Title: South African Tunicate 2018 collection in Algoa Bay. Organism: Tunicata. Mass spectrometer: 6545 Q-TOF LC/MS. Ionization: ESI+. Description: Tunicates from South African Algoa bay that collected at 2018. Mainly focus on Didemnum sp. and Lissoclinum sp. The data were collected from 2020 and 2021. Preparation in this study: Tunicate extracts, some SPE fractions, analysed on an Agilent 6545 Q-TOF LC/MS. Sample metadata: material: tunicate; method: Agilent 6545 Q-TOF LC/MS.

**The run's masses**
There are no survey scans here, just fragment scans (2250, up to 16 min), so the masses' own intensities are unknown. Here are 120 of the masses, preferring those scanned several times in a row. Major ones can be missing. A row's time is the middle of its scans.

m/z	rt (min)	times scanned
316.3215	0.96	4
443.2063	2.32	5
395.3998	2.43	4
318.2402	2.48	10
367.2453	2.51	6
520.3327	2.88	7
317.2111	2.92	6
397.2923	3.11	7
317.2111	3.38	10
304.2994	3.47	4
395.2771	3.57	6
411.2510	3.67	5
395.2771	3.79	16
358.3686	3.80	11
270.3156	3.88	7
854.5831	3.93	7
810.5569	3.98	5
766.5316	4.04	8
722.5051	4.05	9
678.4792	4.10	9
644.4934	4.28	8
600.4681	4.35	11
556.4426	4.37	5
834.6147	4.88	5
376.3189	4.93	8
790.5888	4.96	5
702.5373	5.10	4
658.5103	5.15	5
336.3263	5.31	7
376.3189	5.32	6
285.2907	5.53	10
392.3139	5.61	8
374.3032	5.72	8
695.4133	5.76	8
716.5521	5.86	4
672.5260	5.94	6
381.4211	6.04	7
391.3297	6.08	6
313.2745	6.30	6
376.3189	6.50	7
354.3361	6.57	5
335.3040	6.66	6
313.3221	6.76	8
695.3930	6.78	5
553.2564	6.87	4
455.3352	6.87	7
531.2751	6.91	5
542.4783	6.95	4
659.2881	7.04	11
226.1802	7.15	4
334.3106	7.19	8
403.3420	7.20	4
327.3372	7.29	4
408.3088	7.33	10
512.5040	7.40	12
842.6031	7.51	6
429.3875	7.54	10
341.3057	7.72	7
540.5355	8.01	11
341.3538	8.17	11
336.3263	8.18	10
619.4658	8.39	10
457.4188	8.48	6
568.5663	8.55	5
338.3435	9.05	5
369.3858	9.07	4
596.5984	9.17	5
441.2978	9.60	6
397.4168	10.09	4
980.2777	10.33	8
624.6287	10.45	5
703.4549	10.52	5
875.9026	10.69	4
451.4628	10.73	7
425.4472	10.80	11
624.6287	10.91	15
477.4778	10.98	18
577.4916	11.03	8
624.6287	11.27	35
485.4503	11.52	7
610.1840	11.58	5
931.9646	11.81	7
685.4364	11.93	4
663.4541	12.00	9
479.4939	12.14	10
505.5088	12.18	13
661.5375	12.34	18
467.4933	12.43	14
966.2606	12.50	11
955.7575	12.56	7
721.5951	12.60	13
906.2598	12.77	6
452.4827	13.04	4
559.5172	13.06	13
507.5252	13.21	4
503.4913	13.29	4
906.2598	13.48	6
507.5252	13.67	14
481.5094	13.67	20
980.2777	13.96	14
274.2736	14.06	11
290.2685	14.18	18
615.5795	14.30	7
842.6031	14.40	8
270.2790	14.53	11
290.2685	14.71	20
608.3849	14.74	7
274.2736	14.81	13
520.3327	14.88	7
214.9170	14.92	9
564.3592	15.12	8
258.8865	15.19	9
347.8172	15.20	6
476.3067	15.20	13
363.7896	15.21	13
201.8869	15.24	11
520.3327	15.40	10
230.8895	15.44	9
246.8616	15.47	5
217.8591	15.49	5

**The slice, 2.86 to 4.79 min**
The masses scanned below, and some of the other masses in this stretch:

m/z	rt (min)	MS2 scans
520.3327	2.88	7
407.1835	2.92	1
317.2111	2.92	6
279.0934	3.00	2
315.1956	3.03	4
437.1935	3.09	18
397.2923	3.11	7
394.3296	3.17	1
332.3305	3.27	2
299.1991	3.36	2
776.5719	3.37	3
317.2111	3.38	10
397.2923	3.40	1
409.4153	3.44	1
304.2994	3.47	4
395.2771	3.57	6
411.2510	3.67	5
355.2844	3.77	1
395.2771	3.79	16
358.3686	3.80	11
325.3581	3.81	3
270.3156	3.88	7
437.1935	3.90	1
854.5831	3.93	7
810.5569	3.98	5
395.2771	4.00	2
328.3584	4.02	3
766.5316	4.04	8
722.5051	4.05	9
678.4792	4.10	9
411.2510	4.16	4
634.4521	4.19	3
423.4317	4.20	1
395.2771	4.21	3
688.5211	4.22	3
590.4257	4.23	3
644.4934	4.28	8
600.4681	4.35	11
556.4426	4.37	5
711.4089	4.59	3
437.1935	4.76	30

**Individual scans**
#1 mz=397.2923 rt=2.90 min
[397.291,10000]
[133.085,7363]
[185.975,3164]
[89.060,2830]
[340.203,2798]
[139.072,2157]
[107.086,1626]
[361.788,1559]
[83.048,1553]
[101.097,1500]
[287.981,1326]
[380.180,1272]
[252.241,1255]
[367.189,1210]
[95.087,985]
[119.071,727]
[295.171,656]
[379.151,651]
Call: Fragments with one fitting formula: 107.086 C8H11+, 101.097 C6H13O+, 89.060 C4H9O2+.

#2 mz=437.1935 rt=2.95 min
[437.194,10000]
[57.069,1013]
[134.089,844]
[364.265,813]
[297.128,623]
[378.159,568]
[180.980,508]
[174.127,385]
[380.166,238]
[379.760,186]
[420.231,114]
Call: Best ion formula, uncertain: C24H30NaO6+. This scan alone may not settle the call.

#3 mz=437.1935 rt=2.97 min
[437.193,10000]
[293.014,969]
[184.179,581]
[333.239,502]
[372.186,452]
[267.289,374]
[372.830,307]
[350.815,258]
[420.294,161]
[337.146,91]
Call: Best ion formula, uncertain: C24H30NaO6+. This scan alone may not settle the call.

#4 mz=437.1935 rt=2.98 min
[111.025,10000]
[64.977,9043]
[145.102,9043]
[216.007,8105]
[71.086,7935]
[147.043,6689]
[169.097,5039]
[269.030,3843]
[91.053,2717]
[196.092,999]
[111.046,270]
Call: Best ion formula, uncertain: C24H30NaO6+. This scan alone may not settle the call.

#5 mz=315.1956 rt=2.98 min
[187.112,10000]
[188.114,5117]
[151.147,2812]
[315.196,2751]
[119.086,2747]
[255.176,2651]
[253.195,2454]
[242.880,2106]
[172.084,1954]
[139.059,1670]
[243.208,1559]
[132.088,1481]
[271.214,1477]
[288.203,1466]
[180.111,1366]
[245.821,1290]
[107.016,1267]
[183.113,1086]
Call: C20H27O3+; most likely C20H26O3 as [M+H]+. No structure assigned.

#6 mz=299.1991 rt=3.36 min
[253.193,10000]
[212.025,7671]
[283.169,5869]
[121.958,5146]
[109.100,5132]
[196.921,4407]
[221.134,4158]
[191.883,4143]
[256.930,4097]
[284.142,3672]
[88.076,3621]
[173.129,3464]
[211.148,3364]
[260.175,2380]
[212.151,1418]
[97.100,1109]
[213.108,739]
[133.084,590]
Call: Best ion formula, uncertain: C20H27O2+. This scan alone may not settle the call. Some main peaks are unassigned, so the spectrum may be mixed.

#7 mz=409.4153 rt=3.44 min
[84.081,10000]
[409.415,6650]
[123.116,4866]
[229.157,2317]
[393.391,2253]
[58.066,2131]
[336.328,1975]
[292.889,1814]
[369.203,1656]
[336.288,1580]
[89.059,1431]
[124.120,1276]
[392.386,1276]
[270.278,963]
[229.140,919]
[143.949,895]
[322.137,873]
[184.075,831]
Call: Best ion formula, uncertain: C26H53N2O+. Estimated probability 0.59.
Fragment ions:
  58.066 C3H8N+
  84.081 C5H10N+
  123.116 C9H15+
  336.328 C22H42NO+
  409.415 C26H53N2O+ precursor

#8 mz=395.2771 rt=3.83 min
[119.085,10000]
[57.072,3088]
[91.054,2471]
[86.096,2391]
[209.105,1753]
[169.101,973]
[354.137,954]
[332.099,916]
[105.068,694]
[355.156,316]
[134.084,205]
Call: Fragments with one fitting formula: 169.101 C13H13+, 119.085 C9H11+, 91.054 C7H7+, 86.096 C5H12N+.

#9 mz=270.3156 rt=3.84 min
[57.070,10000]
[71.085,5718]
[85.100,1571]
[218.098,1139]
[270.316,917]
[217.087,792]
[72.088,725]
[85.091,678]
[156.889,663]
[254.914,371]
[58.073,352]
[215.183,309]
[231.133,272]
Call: The ion is C18H40N+. Estimated probability 0.94. Likely class: Organonitrogen compounds. This scan alone may not settle the call.
Fragment ions:
  57.070 C4H9+
  71.085 C5H11+
  85.100 C6H13+
  270.316 C18H40N+ precursor

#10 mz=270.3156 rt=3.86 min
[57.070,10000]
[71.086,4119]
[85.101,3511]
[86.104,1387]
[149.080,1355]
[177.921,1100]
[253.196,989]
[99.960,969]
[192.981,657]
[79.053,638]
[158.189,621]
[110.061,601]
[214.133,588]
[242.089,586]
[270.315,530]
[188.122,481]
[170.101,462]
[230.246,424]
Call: The ion is C18H40N+. Estimated probability 0.94. Likely class: Organonitrogen compounds. This scan alone may not settle the call.
Fragment ions:
  57.070 C4H9+
  71.086 C5H11+
  85.101 C6H13+
  270.315 C18H40N+ precursor

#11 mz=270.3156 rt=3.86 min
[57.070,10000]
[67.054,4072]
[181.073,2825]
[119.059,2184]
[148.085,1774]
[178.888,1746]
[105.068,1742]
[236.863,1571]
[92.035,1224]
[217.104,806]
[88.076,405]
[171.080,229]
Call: The ion is C18H40N+.

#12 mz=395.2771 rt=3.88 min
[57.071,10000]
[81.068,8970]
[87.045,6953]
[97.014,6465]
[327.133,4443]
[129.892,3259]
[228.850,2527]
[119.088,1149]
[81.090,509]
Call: Tentatively the lipid MG 18:1;O (C21H40O5, [M+Na]+). Estimated probability 0.51.
Fragment ions:
  57.071 C4H9+
  87.045 C4H7O2+

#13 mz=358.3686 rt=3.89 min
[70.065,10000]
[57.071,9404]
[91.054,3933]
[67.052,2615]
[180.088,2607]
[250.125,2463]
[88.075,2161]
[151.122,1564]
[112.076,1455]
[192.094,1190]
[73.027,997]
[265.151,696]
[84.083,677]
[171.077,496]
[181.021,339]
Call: Best ion formula, uncertain: C22H48NO2+. Estimated probability 0.82.
Fragment ions:
  57.071 C4H9+
  70.065 C4H8N+
  88.075 C4H10NO+
Chance of each structure:
  Stearyldiethanolamine, CCCCCCCCCCCCCCCCCCN(CCO)CCO as [M+H]+, p=0.14
  Butyl stearate, CCCCCCCCCCCCCCCCCC(=O)OCCCC as [M+NH4]+, p=0.07
  hexyl hexadecanoate, CCCCCCCCCCCCCCCC(=O)OCCCCCC as [M+NH4]+, p=0.04
  dodecyl decanoate, CCCCCCCCCCCCOC(=O)CCCCCCCCC as [M+NH4]+, p=0.03
  other, p=0.72

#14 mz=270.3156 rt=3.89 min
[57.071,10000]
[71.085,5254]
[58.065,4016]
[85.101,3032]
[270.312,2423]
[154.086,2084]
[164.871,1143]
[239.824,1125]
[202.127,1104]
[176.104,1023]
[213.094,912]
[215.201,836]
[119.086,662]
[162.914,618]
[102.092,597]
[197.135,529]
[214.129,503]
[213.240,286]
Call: The ion is C18H40N+. This scan alone may not settle the call.

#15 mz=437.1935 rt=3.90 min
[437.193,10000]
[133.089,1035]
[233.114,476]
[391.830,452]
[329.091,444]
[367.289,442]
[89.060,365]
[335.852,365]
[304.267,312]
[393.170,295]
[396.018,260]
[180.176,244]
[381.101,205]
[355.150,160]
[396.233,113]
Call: Best ion formula, uncertain: C24H30NaO6+. This scan alone may not settle the call.

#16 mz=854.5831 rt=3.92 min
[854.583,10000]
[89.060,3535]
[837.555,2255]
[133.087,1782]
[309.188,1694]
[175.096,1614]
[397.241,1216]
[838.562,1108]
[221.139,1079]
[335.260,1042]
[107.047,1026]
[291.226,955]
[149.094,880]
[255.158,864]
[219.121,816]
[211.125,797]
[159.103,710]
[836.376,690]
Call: Best ion formula, uncertain: C43H84NO15+. Estimated probability 0.58.
Fragment ions:
  89.060 C4H9O2+
  133.087 C6H13O3+
  175.096 C8H15O4+
  221.139 C10H21O5+
  255.158 C14H23O4+
  335.260 C21H35O3+
  397.241 C28H31NO+•
  837.555 C43H81O15+
  854.583 C43H84NO15+ precursor

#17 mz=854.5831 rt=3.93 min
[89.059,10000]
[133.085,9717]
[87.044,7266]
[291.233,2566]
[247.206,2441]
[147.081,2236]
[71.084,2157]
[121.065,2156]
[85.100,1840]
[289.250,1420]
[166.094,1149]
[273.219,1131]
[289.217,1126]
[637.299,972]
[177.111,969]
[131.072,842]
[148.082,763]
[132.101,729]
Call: [M+NH4]+ of C43H80O15; best candidate, uncertain: CCCCCCCCCc1ccc(OCCOCCOCCOCCOCCOCCOCCOCCOCCOCCOCCOCCOCCOCCO)cc1. This scan alone may not settle the call. Estimated probability 0.62.
Fragment ions:
  87.044 C4H7O2+
  89.059 C4H9O2+
  121.065 C8H9O+
  147.081 C10H11O+
  247.206 C17H27O+
  289.217 C19H29O2+
  291.233 C19H31O2+
Chance of each structure for C43H80O15 [M+NH4]+:
  CCCCCCCCCc1ccc(OCCOCCOCCOCCOCCOCCOCCOCCOCCOCCOCCOCCOCCOCCO)cc1, p=0.62
  other, p=0.38

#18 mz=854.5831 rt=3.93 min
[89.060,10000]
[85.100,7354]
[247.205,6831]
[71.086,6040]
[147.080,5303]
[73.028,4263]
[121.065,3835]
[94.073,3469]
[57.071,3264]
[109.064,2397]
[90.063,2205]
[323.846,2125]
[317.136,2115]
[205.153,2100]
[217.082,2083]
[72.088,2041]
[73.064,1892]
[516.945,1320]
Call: C43H84NO15+; most likely C43H80O15 as [M+NH4]+. No structure assigned. Estimated probability 0.74.
Fragment ions:
  57.071 C4H9+
  71.086 C5H11+
  73.028 C3H5O2+
  73.064 C4H9O+
  85.100 C6H13+
  89.060 C4H9O2+
  121.065 C8H9O+
  147.080 C10H11O+
  247.205 C17H27O+
Chance of each structure for C43H80O15 [M+NH4]+:
  CCCCCCCCCc1ccc(OCCOCCOCCOCCOCCOCCOCCOCCOCCOCCOCCOCCOCCOCCO)cc1, p=0.36
  other, p=0.64

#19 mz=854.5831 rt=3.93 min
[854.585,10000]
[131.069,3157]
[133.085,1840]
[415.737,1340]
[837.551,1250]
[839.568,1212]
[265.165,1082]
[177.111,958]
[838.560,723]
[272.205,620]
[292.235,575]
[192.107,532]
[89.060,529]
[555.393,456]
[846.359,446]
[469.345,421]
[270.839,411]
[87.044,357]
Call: Best ion formula, uncertain: C43H84NO15+. This scan alone may not settle the call.

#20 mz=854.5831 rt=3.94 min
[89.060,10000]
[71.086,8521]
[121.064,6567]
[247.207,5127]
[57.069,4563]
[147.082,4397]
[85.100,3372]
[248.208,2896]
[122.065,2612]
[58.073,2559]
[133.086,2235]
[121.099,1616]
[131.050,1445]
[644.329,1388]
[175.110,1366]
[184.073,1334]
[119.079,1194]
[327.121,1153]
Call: C43H84NO15+; most likely C43H80O15 as [M+NH4]+. No structure assigned. Estimated probability 0.74.
Fragment ions:
  57.069 C4H9+
  71.086 C5H11+
  89.060 C4H9O2+
  121.064 C8H9O+
  131.050 C9H7O+
  133.086 C6H13O3+
  247.207 C17H27O+
  327.121 C19H19O5+
Chance of each structure for C43H80O15 [M+NH4]+:
  CCCCCCCCCc1ccc(OCCOCCOCCOCCOCCOCCOCCOCCOCCOCCOCCOCCOCCOCCO)cc1, p=0.29
  CCCCCCC(C)(C)c1ccc(OCCOCCOCCOCCOCCOCCOCCOCCOCCOCCOCCOCCOCCOCCO)cc1, p=0.03
  other, p=0.68

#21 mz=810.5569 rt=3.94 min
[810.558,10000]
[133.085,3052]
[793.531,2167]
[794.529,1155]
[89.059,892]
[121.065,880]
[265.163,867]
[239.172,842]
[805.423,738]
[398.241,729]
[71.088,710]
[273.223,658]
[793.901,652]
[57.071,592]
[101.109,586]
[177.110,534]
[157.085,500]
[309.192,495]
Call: Best ion formula, uncertain: C41H80NO14+. This scan alone may not settle the call. Estimated probability 0.81.
Fragment ions:
  57.071 C4H9+
  89.059 C4H9O2+
  121.065 C8H9O+
  133.085 C6H13O3+
  273.223 C19H29O+
  309.192 C14H29O7+
  793.531 C41H77O14+
  794.529 C40H76NO14+
  810.558 C41H80NO14+ precursor

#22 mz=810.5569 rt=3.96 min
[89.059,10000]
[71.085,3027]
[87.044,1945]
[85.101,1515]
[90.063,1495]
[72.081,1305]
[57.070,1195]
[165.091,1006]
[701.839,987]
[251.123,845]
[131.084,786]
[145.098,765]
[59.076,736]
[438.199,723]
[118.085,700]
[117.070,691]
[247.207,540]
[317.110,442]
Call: C41H80NO14+; most likely C41H76O14 as [M+NH4]+. No structure assigned. Estimated probability 0.75.
Fragment ions:
  57.070 C4H9+
  71.085 C5H11+
  85.101 C6H13+
  87.044 C4H7O2+
  89.059 C4H9O2+
  117.070 C9H9+
  165.091 C10H13O2+
  247.207 C17H27O+
  438.199 C18H32NO11+
Chance of each structure for C41H76O14 [M+NH4]+:
  CCCCCCCCCc1ccc(OCCOCCOCCOCCOCCOCCOCCOCCOCCOCCOCCOCCOCCO)cc1, p=0.38
  other, p=0.62

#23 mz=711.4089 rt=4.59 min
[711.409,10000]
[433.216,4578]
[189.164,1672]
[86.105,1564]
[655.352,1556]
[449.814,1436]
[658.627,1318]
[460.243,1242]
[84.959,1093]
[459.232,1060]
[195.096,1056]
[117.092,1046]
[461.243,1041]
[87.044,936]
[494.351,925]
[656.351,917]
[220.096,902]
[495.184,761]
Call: Fragments with one fitting formula: 87.044 C4H7O2+.

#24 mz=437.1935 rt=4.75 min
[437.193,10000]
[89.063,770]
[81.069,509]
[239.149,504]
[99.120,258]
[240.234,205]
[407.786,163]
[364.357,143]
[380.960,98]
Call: Best ion formula, uncertain: C24H30NaO6+. This scan alone may not settle the call.

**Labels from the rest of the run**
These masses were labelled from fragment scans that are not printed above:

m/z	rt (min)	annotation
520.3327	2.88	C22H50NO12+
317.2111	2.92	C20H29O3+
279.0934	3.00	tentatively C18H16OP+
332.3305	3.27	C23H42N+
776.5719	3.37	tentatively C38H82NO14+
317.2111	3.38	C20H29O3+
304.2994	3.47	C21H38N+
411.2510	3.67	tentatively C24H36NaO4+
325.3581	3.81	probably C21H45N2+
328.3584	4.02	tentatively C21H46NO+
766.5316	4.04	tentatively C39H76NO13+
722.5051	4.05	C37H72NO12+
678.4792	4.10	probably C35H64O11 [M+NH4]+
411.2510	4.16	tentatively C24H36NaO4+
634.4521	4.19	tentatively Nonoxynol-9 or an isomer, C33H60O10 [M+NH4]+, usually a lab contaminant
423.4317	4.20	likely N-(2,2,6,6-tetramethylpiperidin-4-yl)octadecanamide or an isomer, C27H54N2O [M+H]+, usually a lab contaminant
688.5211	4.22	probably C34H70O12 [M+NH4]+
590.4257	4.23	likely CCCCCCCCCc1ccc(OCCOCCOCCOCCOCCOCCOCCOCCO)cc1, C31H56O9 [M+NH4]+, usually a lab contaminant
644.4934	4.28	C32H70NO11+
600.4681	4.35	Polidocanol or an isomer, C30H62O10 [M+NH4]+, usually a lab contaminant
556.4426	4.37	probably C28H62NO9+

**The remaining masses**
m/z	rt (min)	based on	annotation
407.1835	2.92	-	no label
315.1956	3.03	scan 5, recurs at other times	probably C20H26O3 [M+H]+ (perhaps background, or a peak's tail)
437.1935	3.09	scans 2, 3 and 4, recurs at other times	tentatively C24H30NaO6+ (perhaps background, or a peak's tail)
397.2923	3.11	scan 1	no label
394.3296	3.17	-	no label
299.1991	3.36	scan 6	tentatively C20H27O2+ (the spectrum may be mixed)
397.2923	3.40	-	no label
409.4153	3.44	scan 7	tentatively C26H53N2O+
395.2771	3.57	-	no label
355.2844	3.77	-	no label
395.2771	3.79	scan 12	tentatively MG 18:1;O, C21H40O5 [M+Na]+
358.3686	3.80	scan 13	tentatively C22H48NO2+
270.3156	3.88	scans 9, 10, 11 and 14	probably C18H40N+
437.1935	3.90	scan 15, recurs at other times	tentatively C24H30NaO6+ (perhaps background, or a peak's tail)
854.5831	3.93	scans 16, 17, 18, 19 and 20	tentatively CCCCCCCCCc1ccc(OCCOCCOCCOCCOCCOCCOCCOCCOCCOCCOCCOCCOCCOCCO)cc1, C43H80O15 [M+NH4]+, usually a lab contaminant
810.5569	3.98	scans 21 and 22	probably C41H76O14 [M+NH4]+
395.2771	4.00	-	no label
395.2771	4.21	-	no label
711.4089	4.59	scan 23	no label
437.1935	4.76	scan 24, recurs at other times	tentatively C24H30NaO6+ (perhaps background, or a peak's tail)